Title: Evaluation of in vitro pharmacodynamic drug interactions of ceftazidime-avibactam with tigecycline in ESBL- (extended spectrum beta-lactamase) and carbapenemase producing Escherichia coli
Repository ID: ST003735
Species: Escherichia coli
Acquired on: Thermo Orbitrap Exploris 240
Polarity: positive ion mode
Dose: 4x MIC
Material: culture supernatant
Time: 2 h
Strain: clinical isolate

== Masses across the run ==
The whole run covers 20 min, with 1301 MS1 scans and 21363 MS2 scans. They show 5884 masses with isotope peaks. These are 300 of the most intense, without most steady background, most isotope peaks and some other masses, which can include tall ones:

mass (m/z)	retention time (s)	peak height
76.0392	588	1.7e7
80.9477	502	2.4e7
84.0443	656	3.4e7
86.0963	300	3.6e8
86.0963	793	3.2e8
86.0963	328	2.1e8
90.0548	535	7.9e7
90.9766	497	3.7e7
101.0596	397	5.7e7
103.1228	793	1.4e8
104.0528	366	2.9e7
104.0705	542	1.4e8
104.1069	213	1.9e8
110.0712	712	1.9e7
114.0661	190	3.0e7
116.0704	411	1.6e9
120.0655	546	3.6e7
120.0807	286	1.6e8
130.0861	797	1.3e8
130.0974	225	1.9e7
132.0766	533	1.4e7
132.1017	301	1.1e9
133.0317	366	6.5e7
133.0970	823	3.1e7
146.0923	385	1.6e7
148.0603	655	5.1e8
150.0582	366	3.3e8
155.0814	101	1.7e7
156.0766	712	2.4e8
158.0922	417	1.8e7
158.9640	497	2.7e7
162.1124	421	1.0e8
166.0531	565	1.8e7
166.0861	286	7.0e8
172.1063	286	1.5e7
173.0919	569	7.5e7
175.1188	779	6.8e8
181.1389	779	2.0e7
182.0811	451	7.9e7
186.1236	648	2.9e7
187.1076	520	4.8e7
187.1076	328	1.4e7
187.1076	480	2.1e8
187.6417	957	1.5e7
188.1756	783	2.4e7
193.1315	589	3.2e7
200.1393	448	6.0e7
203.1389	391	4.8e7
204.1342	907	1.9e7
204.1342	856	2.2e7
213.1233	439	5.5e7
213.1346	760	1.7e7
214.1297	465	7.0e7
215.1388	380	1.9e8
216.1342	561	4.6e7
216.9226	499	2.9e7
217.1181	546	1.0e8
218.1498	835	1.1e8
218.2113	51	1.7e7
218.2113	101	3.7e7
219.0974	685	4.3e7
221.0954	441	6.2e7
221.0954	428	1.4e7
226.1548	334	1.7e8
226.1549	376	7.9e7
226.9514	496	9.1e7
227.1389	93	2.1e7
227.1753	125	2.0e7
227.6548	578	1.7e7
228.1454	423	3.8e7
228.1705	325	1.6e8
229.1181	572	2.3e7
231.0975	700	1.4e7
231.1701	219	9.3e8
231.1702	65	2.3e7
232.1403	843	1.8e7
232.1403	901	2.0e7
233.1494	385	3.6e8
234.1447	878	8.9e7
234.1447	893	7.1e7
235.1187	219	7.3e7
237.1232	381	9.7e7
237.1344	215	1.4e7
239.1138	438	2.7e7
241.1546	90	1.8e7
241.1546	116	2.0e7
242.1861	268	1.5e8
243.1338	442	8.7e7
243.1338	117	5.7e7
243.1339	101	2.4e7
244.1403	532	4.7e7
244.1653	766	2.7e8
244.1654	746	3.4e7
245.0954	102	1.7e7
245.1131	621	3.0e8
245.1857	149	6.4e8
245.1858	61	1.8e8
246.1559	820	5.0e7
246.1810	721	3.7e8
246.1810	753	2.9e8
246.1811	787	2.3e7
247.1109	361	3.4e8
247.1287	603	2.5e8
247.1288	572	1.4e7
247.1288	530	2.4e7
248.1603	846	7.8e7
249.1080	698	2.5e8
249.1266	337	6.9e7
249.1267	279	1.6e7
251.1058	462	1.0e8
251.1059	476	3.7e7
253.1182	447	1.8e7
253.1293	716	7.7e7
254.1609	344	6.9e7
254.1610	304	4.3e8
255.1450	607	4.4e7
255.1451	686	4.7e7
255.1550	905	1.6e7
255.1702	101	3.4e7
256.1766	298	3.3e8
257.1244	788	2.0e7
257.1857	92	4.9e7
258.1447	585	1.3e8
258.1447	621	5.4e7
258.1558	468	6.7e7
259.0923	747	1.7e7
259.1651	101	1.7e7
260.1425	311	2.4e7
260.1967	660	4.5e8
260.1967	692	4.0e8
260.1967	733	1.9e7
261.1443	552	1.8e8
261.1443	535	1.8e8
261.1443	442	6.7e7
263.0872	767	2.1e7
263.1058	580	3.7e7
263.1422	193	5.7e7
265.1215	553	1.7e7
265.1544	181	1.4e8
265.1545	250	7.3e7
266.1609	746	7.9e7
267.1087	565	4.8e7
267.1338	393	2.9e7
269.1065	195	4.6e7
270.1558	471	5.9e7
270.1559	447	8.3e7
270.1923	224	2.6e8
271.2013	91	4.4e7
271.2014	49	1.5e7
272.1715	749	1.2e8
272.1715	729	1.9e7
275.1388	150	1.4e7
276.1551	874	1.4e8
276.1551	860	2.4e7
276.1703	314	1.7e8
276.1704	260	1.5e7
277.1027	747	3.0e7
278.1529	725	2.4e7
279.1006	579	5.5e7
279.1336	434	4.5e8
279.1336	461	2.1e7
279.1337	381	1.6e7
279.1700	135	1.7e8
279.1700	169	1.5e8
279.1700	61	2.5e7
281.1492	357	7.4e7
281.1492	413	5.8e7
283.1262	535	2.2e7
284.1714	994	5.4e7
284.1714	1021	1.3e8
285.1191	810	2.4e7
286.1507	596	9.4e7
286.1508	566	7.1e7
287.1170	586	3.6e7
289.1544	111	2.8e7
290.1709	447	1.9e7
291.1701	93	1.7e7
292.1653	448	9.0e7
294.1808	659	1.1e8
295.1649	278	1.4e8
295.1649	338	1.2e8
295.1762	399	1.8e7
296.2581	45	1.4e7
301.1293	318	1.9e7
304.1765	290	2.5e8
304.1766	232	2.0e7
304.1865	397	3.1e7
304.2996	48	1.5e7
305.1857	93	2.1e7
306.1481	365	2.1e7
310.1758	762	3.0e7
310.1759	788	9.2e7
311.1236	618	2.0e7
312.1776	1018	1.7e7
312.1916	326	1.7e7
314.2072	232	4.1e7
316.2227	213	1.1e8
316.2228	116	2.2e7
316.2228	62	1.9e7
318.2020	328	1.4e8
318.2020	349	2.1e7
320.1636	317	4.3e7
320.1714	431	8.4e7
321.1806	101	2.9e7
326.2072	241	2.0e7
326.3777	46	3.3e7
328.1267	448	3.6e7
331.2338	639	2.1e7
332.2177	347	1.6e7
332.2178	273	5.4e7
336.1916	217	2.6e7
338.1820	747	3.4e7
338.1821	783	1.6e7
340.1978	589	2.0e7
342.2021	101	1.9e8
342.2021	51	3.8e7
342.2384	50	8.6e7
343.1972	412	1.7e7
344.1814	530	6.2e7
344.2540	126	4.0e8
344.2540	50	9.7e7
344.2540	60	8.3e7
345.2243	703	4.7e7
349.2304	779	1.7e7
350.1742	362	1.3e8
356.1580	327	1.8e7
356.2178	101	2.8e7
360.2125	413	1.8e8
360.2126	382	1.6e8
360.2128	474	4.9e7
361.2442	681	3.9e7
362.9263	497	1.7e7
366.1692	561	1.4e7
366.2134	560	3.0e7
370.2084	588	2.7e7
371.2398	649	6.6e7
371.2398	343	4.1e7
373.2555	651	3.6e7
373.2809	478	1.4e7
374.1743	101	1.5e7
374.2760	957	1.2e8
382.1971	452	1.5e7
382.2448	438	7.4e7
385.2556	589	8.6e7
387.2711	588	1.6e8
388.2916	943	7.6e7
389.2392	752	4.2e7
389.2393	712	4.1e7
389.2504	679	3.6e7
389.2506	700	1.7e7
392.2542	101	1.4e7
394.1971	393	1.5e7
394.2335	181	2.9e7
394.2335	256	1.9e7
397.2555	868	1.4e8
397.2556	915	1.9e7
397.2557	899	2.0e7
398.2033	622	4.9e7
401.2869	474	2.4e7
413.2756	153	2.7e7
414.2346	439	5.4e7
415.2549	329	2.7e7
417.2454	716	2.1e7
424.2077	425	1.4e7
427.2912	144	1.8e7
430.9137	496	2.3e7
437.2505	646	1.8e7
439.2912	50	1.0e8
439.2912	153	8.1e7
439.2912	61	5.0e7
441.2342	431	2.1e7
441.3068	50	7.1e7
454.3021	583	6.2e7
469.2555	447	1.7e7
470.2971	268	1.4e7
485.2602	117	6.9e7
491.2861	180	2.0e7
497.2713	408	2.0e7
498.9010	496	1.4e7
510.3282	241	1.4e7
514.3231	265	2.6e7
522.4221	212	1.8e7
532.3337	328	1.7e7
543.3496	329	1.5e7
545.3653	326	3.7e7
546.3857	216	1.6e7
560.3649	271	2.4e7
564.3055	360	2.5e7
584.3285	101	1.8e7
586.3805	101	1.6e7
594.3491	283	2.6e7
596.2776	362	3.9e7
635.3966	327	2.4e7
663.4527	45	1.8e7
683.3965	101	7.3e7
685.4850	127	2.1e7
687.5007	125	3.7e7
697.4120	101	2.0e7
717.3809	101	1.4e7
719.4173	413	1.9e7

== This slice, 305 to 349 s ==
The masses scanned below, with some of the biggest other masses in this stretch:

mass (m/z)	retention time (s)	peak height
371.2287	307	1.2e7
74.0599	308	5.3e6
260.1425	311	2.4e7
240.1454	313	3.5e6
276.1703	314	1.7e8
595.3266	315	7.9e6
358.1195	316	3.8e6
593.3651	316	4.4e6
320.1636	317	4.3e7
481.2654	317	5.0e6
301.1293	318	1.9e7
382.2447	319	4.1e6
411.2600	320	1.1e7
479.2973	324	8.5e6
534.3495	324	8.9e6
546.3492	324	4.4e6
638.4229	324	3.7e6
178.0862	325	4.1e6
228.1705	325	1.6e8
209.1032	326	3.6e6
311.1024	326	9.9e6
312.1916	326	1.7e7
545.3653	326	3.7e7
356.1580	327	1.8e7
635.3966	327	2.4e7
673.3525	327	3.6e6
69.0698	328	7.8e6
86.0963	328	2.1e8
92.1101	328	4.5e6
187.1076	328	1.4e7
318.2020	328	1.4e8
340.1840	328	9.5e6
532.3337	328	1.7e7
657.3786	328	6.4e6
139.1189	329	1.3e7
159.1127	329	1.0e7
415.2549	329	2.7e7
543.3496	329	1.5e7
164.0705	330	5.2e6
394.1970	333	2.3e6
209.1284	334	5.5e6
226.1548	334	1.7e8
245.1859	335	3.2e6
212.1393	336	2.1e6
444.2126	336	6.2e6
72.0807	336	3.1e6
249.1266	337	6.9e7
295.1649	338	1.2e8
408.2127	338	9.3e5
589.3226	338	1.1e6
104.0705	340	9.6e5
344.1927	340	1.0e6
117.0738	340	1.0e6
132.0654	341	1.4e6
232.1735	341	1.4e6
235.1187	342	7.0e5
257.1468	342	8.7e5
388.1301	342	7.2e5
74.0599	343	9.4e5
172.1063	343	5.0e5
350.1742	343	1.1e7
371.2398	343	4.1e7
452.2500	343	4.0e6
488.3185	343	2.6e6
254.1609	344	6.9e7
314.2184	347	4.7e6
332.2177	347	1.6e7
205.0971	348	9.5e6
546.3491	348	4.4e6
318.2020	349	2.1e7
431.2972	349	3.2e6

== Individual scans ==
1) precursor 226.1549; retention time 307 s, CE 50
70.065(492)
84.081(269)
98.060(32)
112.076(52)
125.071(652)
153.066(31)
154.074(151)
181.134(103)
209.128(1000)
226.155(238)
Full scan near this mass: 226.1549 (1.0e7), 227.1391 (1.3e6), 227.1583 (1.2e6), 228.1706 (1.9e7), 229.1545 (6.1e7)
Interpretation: Assigned product ions: 209.128 C11H17N2O2+, 125.071 C6H9N2O+. Ion C11H20N3O2+, likely [M+H]+ of C11H19N3O2; structure open. Confidence 0.83. Likely class: Carboxylic acids and derivatives.

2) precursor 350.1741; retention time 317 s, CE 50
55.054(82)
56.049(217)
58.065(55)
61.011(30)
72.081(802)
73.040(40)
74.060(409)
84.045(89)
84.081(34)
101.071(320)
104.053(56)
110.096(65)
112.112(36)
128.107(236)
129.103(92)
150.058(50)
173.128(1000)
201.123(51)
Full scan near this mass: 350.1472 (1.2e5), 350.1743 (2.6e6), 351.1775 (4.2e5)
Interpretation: Assigned product ions: 173.128 C8H17N2O2+, 72.081 C4H10N+. Tentatively Thr-Val-Met, CSCCC(NC(=O)C(NC(=O)C(N)C(C)O)C(C)C)C(=O)O or a related isomer (C14H27N3O5S, [M+H]+). Confidence 0.68.

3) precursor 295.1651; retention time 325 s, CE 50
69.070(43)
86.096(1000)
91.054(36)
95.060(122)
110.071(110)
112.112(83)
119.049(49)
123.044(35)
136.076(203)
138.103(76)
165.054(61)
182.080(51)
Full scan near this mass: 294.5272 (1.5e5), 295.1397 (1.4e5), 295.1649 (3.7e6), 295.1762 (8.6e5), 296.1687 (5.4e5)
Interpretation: Fragments: 136.076 C8H10NO+, 86.096 C5H12N+. [M+H]+ of C15H22N2O4: H-Leu-Tyr-OH, CC(C)CC(N)C(=O)NC(Cc1ccc(O)cc1)C(=O)O, or an isomer much like it. Confidence 0.90.
Structure candidates for C15H22N2O4 [M+H]+, most likely first:
H-Leu-Tyr-OH, CC(C)CC(N)C(=O)NC(Cc1ccc(O)cc1)C(=O)O (0.29)
Ile-Tyr, CCC(C)C(N)C(=O)NC(Cc1ccc(O)cc1)C(=O)O (0.14)
other (0.57)

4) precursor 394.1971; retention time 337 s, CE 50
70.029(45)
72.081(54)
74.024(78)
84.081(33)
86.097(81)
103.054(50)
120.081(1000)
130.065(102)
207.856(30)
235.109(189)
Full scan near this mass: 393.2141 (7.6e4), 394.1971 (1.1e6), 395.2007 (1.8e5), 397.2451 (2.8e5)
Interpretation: Fragments: 130.065 C9H8N+, 120.081 C8H10N+, 86.097 C5H12N+. Ion C19H28N3O6+, likely [M+H]+ of C19H27N3O6; structure open. Confidence 0.90.

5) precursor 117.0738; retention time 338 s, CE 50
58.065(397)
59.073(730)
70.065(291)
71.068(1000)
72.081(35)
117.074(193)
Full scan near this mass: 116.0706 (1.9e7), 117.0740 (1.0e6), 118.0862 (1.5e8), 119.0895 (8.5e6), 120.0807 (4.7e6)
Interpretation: Losses from the precursor: CH2O2 to 71.068. Composition C5H10NO2+; not identified further. Confidence 0.98. Likely class: Carboxylic acids and derivatives. What was isolated is the M+1 isotope of that ion.

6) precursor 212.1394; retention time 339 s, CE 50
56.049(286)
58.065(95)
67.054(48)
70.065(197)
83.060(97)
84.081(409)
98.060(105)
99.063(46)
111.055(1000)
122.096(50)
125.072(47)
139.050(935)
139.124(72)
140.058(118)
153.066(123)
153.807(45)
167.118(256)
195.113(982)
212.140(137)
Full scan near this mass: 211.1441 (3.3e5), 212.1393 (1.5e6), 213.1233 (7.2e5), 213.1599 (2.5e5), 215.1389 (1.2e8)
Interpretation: Losses from the precursor: NH3 to 195.113, CH3NO to 167.118, C3H9N to 153.066. Peaks explained: 195.113 C10H15N2O2+, 167.118 C9H15N2O+, 139.050 C6H7N2O2+, 111.055 C5H7N2O+, 84.081 C5H10N+, 56.049 C3H6N+. Ion C10H18N3O2+, likely [M+H]+ of C10H17N3O2; structure open. Confidence 0.81.

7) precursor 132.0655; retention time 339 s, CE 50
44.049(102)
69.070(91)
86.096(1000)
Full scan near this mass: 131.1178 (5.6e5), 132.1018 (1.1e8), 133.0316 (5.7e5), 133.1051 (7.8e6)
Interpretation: Ion C5H10NO3+, likely [M+H]+ of C5H9NO3; structure open. Some main peaks are unassigned, so the spectrum may be mixed. The spectrum may be mixed.

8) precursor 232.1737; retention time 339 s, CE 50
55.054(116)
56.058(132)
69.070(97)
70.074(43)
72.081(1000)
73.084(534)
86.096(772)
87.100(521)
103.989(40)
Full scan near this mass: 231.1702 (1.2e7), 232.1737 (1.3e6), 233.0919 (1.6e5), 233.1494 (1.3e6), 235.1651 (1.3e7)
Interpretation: Tentatively ValylIsoleucine, CCC(C)C(NC(=O)C(N)C(C)C)C(=O)O or a related isomer (C11H22N2O3, [M+H]+). What was isolated is the M+1 isotope of that ion. Confidence 0.51.

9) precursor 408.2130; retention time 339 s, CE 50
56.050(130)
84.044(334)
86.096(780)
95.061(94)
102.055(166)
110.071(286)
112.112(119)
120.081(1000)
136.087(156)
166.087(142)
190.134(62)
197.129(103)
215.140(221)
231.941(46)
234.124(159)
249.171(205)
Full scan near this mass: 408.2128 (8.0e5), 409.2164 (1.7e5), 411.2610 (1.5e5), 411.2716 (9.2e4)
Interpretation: Peaks explained: 120.081 C8H10N+, 86.096 C5H12N+, 84.044 C4H6NO+. Ion C20H30N3O6+, likely [M+H]+ of C20H29N3O6; structure open. Confidence 0.99. Likely class: Polypeptides.
Structure candidates for C20H29N3O6 [M+H]+, most likely first:
Glu-Leu-Phe, CC(C)CC(NC(=O)C(N)CCC(=O)O)C(=O)NC(Cc1ccccc1)C(=O)O (0.16)
Glu-Ile-Phe, CCC(C)C(NC(=O)C(N)CCC(=O)O)C(=O)NC(Cc1ccccc1)C(=O)O (0.11)
other (0.73)

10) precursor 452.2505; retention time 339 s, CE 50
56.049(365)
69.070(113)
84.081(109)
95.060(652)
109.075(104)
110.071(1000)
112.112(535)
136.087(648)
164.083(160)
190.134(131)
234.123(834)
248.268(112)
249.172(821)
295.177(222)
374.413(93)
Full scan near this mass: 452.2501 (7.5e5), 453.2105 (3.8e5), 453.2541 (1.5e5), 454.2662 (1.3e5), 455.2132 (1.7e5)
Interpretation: Losses from the precursor: C8H13NO5 to 249.172. Best ion formula, uncertain: C21H34N5O6+. A better scan would help confirm this. Confidence 0.77.

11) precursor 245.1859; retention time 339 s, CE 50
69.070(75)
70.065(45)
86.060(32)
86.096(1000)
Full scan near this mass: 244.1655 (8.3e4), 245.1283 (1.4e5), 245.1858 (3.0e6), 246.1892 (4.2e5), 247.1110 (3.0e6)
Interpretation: Fragment formulas: 86.096 C5H12N+, 70.065 C4H8N+, 69.070 C5H9+. Tentatively H-Leu-Ile-OH, CCC(C)C(NC(=O)C(N)CC(C)C)C(=O)O or a related isomer (C12H24N2O3, [M+H]+). Confidence 0.58. Likely class: Carboxylic acids and derivatives.

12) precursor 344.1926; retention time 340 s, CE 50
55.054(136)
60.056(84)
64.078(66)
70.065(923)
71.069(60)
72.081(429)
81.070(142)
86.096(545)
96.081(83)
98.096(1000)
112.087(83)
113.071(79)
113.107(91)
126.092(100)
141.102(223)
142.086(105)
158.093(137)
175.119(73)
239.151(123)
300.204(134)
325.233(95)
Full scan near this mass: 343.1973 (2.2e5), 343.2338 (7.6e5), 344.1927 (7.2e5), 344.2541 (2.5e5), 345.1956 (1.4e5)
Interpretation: Formula candidates: C14H26N5O5+, score 0.55. The first would be C14H25N5O5 as [M+H]+. Under C14H26N5O5+: assigned ions: 98.096 C6H12N+, 70.065 C4H8N+.

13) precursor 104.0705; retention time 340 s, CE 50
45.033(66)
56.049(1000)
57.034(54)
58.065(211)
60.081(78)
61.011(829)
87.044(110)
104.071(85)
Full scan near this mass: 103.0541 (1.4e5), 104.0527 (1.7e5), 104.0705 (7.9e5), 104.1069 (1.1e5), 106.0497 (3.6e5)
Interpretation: Losses from the precursor: NH3 to 87.044, CH2O2 to 58.065. Assigned product ions: 58.065 C3H8N+, 56.049 C3H6N+. Ion C4H10NO2+, likely [M+H]+ of C4H9NO2; structure open. Confidence 0.86.
Structure candidates for C4H9NO2 [M+H]+, most likely first:
(3-aminooxetan-3-yl)methanol, NC1(CO)COC1 (0.11)
other (0.89)

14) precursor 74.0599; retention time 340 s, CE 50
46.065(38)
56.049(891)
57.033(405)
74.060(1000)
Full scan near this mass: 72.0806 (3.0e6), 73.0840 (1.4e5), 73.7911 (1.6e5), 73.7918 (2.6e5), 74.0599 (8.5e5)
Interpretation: Losses from the precursor: NH3 to 57.033, H2O to 56.049. Fragments: 57.033 C3H5O+, 56.049 C3H6N+, 46.065 C2H8N+. Composition C3H8NO+; not identified further. Possibly formed in the source. Confidence 1.00.

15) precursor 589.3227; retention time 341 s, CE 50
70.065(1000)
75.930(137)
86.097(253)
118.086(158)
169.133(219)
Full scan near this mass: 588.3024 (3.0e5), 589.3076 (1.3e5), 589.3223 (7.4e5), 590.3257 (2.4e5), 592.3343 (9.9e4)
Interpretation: This mass peaks at the same time as that of scan 3, and the two masses fit one molecule, C15H22N2O4, as [M+H]+ there and [2M+H]+ here. From this scan alone: Tentatively Ile-Tyr, CCC(C)C(N)C(=O)NC(Cc1ccc(O)cc1)C(=O)O or a related isomer (C15H22N2O4, [2M+H]+). This ion alone may not settle the call. Confidence 0.58.

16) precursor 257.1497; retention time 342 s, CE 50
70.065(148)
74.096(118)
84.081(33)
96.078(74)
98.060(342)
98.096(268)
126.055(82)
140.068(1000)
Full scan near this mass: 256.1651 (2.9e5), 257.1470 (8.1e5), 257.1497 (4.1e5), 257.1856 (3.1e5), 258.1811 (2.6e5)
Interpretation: Composition C12H21N2O4+; not identified further. A better scan would help confirm this. Some main peaks are unassigned, so the spectrum may be mixed.

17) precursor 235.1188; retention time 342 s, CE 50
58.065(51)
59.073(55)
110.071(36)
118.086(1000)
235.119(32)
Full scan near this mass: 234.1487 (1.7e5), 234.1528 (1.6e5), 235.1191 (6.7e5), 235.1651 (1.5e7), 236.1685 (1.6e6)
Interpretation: Likely Cyclo(his-pro), O=C1C(Cc2cnc[nH]2)N=C(O)C2CCCN12 (C11H14N4O2, [M+H]+). A better scan would help confirm this. Confidence 0.81. The spectrum may be mixed.
Structure candidates for C11H14N4O2 [M+H]+, most likely first:
Cyclo(his-pro), O=C1C(Cc2cnc[nH]2)N=C(O)C2CCCN12 (0.81)
other (0.19)

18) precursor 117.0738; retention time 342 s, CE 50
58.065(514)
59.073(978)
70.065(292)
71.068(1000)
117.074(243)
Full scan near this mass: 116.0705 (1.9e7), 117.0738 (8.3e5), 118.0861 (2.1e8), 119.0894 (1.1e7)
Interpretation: Losses from the precursor: CH2O2 to 71.068. Composition C5H10NO2+; not identified further. What was isolated is the M+1 isotope of that ion. Confidence 0.98.

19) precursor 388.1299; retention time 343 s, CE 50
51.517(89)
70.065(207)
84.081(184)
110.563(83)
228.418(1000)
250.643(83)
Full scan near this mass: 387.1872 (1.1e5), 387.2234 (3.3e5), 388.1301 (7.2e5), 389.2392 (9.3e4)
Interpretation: This mass peaks at the same time as that of scan 2, and together they fit one molecule, C14H27N3O5S, as [M+H]+ there and [M+K]+ here. So this ion is probably C14H27KN3O5S+.

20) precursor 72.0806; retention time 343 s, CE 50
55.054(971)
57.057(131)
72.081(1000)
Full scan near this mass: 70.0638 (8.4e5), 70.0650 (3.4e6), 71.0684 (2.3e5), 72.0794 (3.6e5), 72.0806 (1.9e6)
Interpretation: Losses from the precursor: NH3 to 55.054. Composition C4H10N+; not identified further. Confidence 1.00.

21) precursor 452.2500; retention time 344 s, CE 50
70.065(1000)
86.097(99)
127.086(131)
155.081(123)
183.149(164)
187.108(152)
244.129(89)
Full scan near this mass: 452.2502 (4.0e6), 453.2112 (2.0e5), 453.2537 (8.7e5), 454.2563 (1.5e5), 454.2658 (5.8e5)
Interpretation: Assigned product ions: 187.108 C8H15N2O3+, 183.149 C10H19N2O+, 127.086 C6H11N2O+, 70.065 C4H8N+. Best ion formula, uncertain: C21H34N5O6+. Confidence 0.79.

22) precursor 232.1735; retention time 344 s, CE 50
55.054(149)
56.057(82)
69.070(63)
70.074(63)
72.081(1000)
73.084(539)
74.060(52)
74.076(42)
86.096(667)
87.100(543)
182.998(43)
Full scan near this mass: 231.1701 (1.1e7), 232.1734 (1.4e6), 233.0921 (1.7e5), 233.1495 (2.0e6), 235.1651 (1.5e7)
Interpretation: Tentatively ValylIsoleucine, CCC(C)C(NC(=O)C(N)C(C)C)C(=O)O or a related isomer (C11H22N2O3, [M+H]+). What was isolated is the M+1 isotope of that ion. Confidence 0.51.

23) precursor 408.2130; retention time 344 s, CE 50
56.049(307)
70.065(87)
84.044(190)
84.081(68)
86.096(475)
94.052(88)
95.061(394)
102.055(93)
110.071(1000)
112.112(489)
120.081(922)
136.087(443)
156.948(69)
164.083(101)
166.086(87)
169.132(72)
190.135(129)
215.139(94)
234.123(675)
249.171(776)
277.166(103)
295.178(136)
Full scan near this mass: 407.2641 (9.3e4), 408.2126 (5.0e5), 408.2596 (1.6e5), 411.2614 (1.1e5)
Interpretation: Peaks explained: 234.123 C12H16N3O2+, 120.081 C8H10N+, 110.071 C5H8N3+. Ion C20H30N3O6+, likely [M+H]+ of C20H29N3O6; structure open. Confidence 0.98.
Structure candidates for C20H29N3O6 [M+H]+, most likely first:
Glu-Leu-Phe, CC(C)CC(NC(=O)C(N)CCC(=O)O)C(=O)NC(Cc1ccccc1)C(=O)O (0.16)
Glu-Ile-Phe, CCC(C)C(NC(=O)C(N)CCC(=O)O)C(=O)NC(Cc1ccccc1)C(=O)O (0.11)
other (0.73)

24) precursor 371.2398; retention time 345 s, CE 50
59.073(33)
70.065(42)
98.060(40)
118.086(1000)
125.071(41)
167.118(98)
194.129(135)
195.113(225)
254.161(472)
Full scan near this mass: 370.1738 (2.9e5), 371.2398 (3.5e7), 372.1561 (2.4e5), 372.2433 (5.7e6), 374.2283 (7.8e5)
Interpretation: Formula candidates: C16H31N6O4+, score 0.57. The first would be C16H30N6O4 as [M+H]+. Under C16H31N6O4+: fragment formulas: 254.161 C11H20N5O2+, 195.113 C10H15N2O2+, 194.129 C10H16N3O+, 167.118 C9H15N2O+, 118.086 C5H12NO2+, 70.065 C4H8N+.

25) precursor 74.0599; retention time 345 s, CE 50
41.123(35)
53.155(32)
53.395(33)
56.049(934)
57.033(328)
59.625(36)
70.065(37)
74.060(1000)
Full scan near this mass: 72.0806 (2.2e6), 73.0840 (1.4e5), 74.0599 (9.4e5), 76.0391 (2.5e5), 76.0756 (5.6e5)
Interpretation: Losses from the precursor: NH3 to 57.033, H2O to 56.049. Fragments: 57.033 C3H5O+, 56.049 C3H6N+. Composition C3H8NO+; not identified further. Possibly formed in the source. Confidence 1.00.

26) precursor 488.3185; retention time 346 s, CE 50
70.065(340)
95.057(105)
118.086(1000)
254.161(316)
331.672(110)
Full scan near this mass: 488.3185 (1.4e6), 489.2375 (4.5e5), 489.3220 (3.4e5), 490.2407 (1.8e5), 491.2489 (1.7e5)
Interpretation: By mass alone: 118.086 C5H12NO2+, 70.065 C4H8N+.

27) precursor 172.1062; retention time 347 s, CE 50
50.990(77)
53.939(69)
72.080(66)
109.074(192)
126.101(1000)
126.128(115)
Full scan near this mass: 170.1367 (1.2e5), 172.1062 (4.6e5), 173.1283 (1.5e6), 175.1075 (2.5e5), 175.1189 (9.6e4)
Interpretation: Losses from the precursor: CH2O2 to 126.101.

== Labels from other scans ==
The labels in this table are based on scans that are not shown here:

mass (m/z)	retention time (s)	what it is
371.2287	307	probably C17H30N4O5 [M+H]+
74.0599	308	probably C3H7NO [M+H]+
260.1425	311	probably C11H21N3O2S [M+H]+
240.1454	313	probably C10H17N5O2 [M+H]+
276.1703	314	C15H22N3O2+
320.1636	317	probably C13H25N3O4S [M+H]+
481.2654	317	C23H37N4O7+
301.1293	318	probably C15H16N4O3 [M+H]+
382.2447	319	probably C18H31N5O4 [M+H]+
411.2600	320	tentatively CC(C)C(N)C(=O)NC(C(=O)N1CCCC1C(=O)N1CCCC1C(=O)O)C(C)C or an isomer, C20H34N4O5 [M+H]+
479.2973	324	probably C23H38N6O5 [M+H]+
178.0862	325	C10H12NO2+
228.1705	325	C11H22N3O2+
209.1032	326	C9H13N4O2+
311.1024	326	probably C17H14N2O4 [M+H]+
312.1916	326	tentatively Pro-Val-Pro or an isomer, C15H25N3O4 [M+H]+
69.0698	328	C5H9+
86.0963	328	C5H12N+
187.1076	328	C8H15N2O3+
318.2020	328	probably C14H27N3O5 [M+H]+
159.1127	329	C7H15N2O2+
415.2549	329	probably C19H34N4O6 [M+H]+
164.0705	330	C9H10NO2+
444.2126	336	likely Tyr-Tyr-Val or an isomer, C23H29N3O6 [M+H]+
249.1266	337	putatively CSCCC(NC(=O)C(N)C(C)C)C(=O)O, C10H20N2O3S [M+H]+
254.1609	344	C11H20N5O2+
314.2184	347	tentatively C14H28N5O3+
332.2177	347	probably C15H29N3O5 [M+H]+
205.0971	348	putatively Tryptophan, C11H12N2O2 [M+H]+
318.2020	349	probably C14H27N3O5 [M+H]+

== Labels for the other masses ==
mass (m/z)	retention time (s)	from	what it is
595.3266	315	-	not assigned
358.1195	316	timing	probably [M+K]+ of the molecule that gives 320.1636 (C13H25N3O4S)
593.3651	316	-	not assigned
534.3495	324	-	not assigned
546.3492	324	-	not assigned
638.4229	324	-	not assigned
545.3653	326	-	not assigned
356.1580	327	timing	probably [M+K]+ of the molecule that gives 318.2020 (C14H27N3O5)
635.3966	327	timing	probably [2M+H]+ of the molecule that gives 318.2020 (C14H27N3O5)
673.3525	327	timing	probably [2M+K]+ of the molecule that gives 318.2020 (C14H27N3O5)
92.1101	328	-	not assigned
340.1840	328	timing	probably [M+Na]+ of the molecule that gives 318.2020 (C14H27N3O5)
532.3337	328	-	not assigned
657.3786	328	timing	probably [2M+Na]+ of the molecule that gives 318.2020 (C14H27N3O5)
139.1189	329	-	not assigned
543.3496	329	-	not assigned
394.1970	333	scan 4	probably C19H27N3O6 [M+H]+
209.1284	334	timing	probably [M+H-NH3]+ of the molecule that gives 226.1548 (C11H19N3O2)
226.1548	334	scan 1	probably C11H19N3O2 [M+H]+
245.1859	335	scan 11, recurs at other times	tentatively H-Leu-Ile-OH or an isomer, C12H24N2O3 [M+H]+ (perhaps background, or a peak's tail)
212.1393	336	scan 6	probably C10H17N3O2 [M+H]+
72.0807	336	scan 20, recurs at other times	C4H10N+ (perhaps background, or a peak's tail)
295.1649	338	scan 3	H-Leu-Tyr-OH or an isomer, C15H22N2O4 [M+H]+
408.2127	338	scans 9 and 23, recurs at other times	probably C20H29N3O6 [M+H]+ (perhaps background, or a peak's tail)
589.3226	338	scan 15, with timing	tentatively Ile-Tyr or an isomer, C15H22N2O4 [2M+H]+, though it may just be [2M+H]+ of the molecule that gives 295.1649 (H-Leu-Tyr-OH or an isomer)
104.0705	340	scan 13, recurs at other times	probably C4H9NO2 [M+H]+ (perhaps background, or a peak's tail)
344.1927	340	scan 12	not assigned
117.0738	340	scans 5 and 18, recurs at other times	perhaps an isotope peak of C5H10NO2+ (perhaps background, or a peak's tail)
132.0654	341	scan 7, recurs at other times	probably C5H9NO3 [M+H]+ (the spectrum may be mixed) (perhaps background, or a peak's tail)
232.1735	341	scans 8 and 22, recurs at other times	perhaps an isotope peak of C11H23N2O3+ (perhaps background, or a peak's tail)
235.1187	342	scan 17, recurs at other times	likely Cyclo(his-pro), C11H14N4O2 [M+H]+ (the spectrum may be mixed) (perhaps background, or a peak's tail)
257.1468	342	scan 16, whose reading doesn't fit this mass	not assigned
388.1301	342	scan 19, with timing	probably [M+K]+ of the molecule that gives 350.1742 (tentatively Thr-Val-Met or an isomer)
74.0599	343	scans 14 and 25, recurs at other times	C3H8NO+ (perhaps background, or a peak's tail)
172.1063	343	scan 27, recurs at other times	not assigned (perhaps background, or a peak's tail)
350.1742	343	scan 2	tentatively Thr-Val-Met or an isomer, C14H27N3O5S [M+H]+
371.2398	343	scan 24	not assigned
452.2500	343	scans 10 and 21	tentatively C21H34N5O6+
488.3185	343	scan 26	not assigned
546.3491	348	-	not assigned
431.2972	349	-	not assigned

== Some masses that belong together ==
- At 317 s, 2 masses probably come from one molecule, C13H25N3O4S: 320.1636 [M+H]+ and 358.1195 [M+K]+.
- At 328 s, 6 masses probably come from one molecule, C14H27N3O5: 318.2020 [M+H]+, 340.1840 [M+Na]+, 356.1580 [M+K]+, 635.3966 [2M+H]+, 657.3786 [2M+Na]+ and 673.3525 [2M+K]+.
- At 334 s, 2 masses probably come from one molecule, C11H19N3O2: 226.1548 [M+H]+ and 209.1284 [M+H-NH3]+.
- At 343 s, 2 masses probably come from one molecule, tentatively Thr-Val-Met or an isomer (C14H27N3O5S): 350.1742 [M+H]+ and 388.1301 [M+K]+.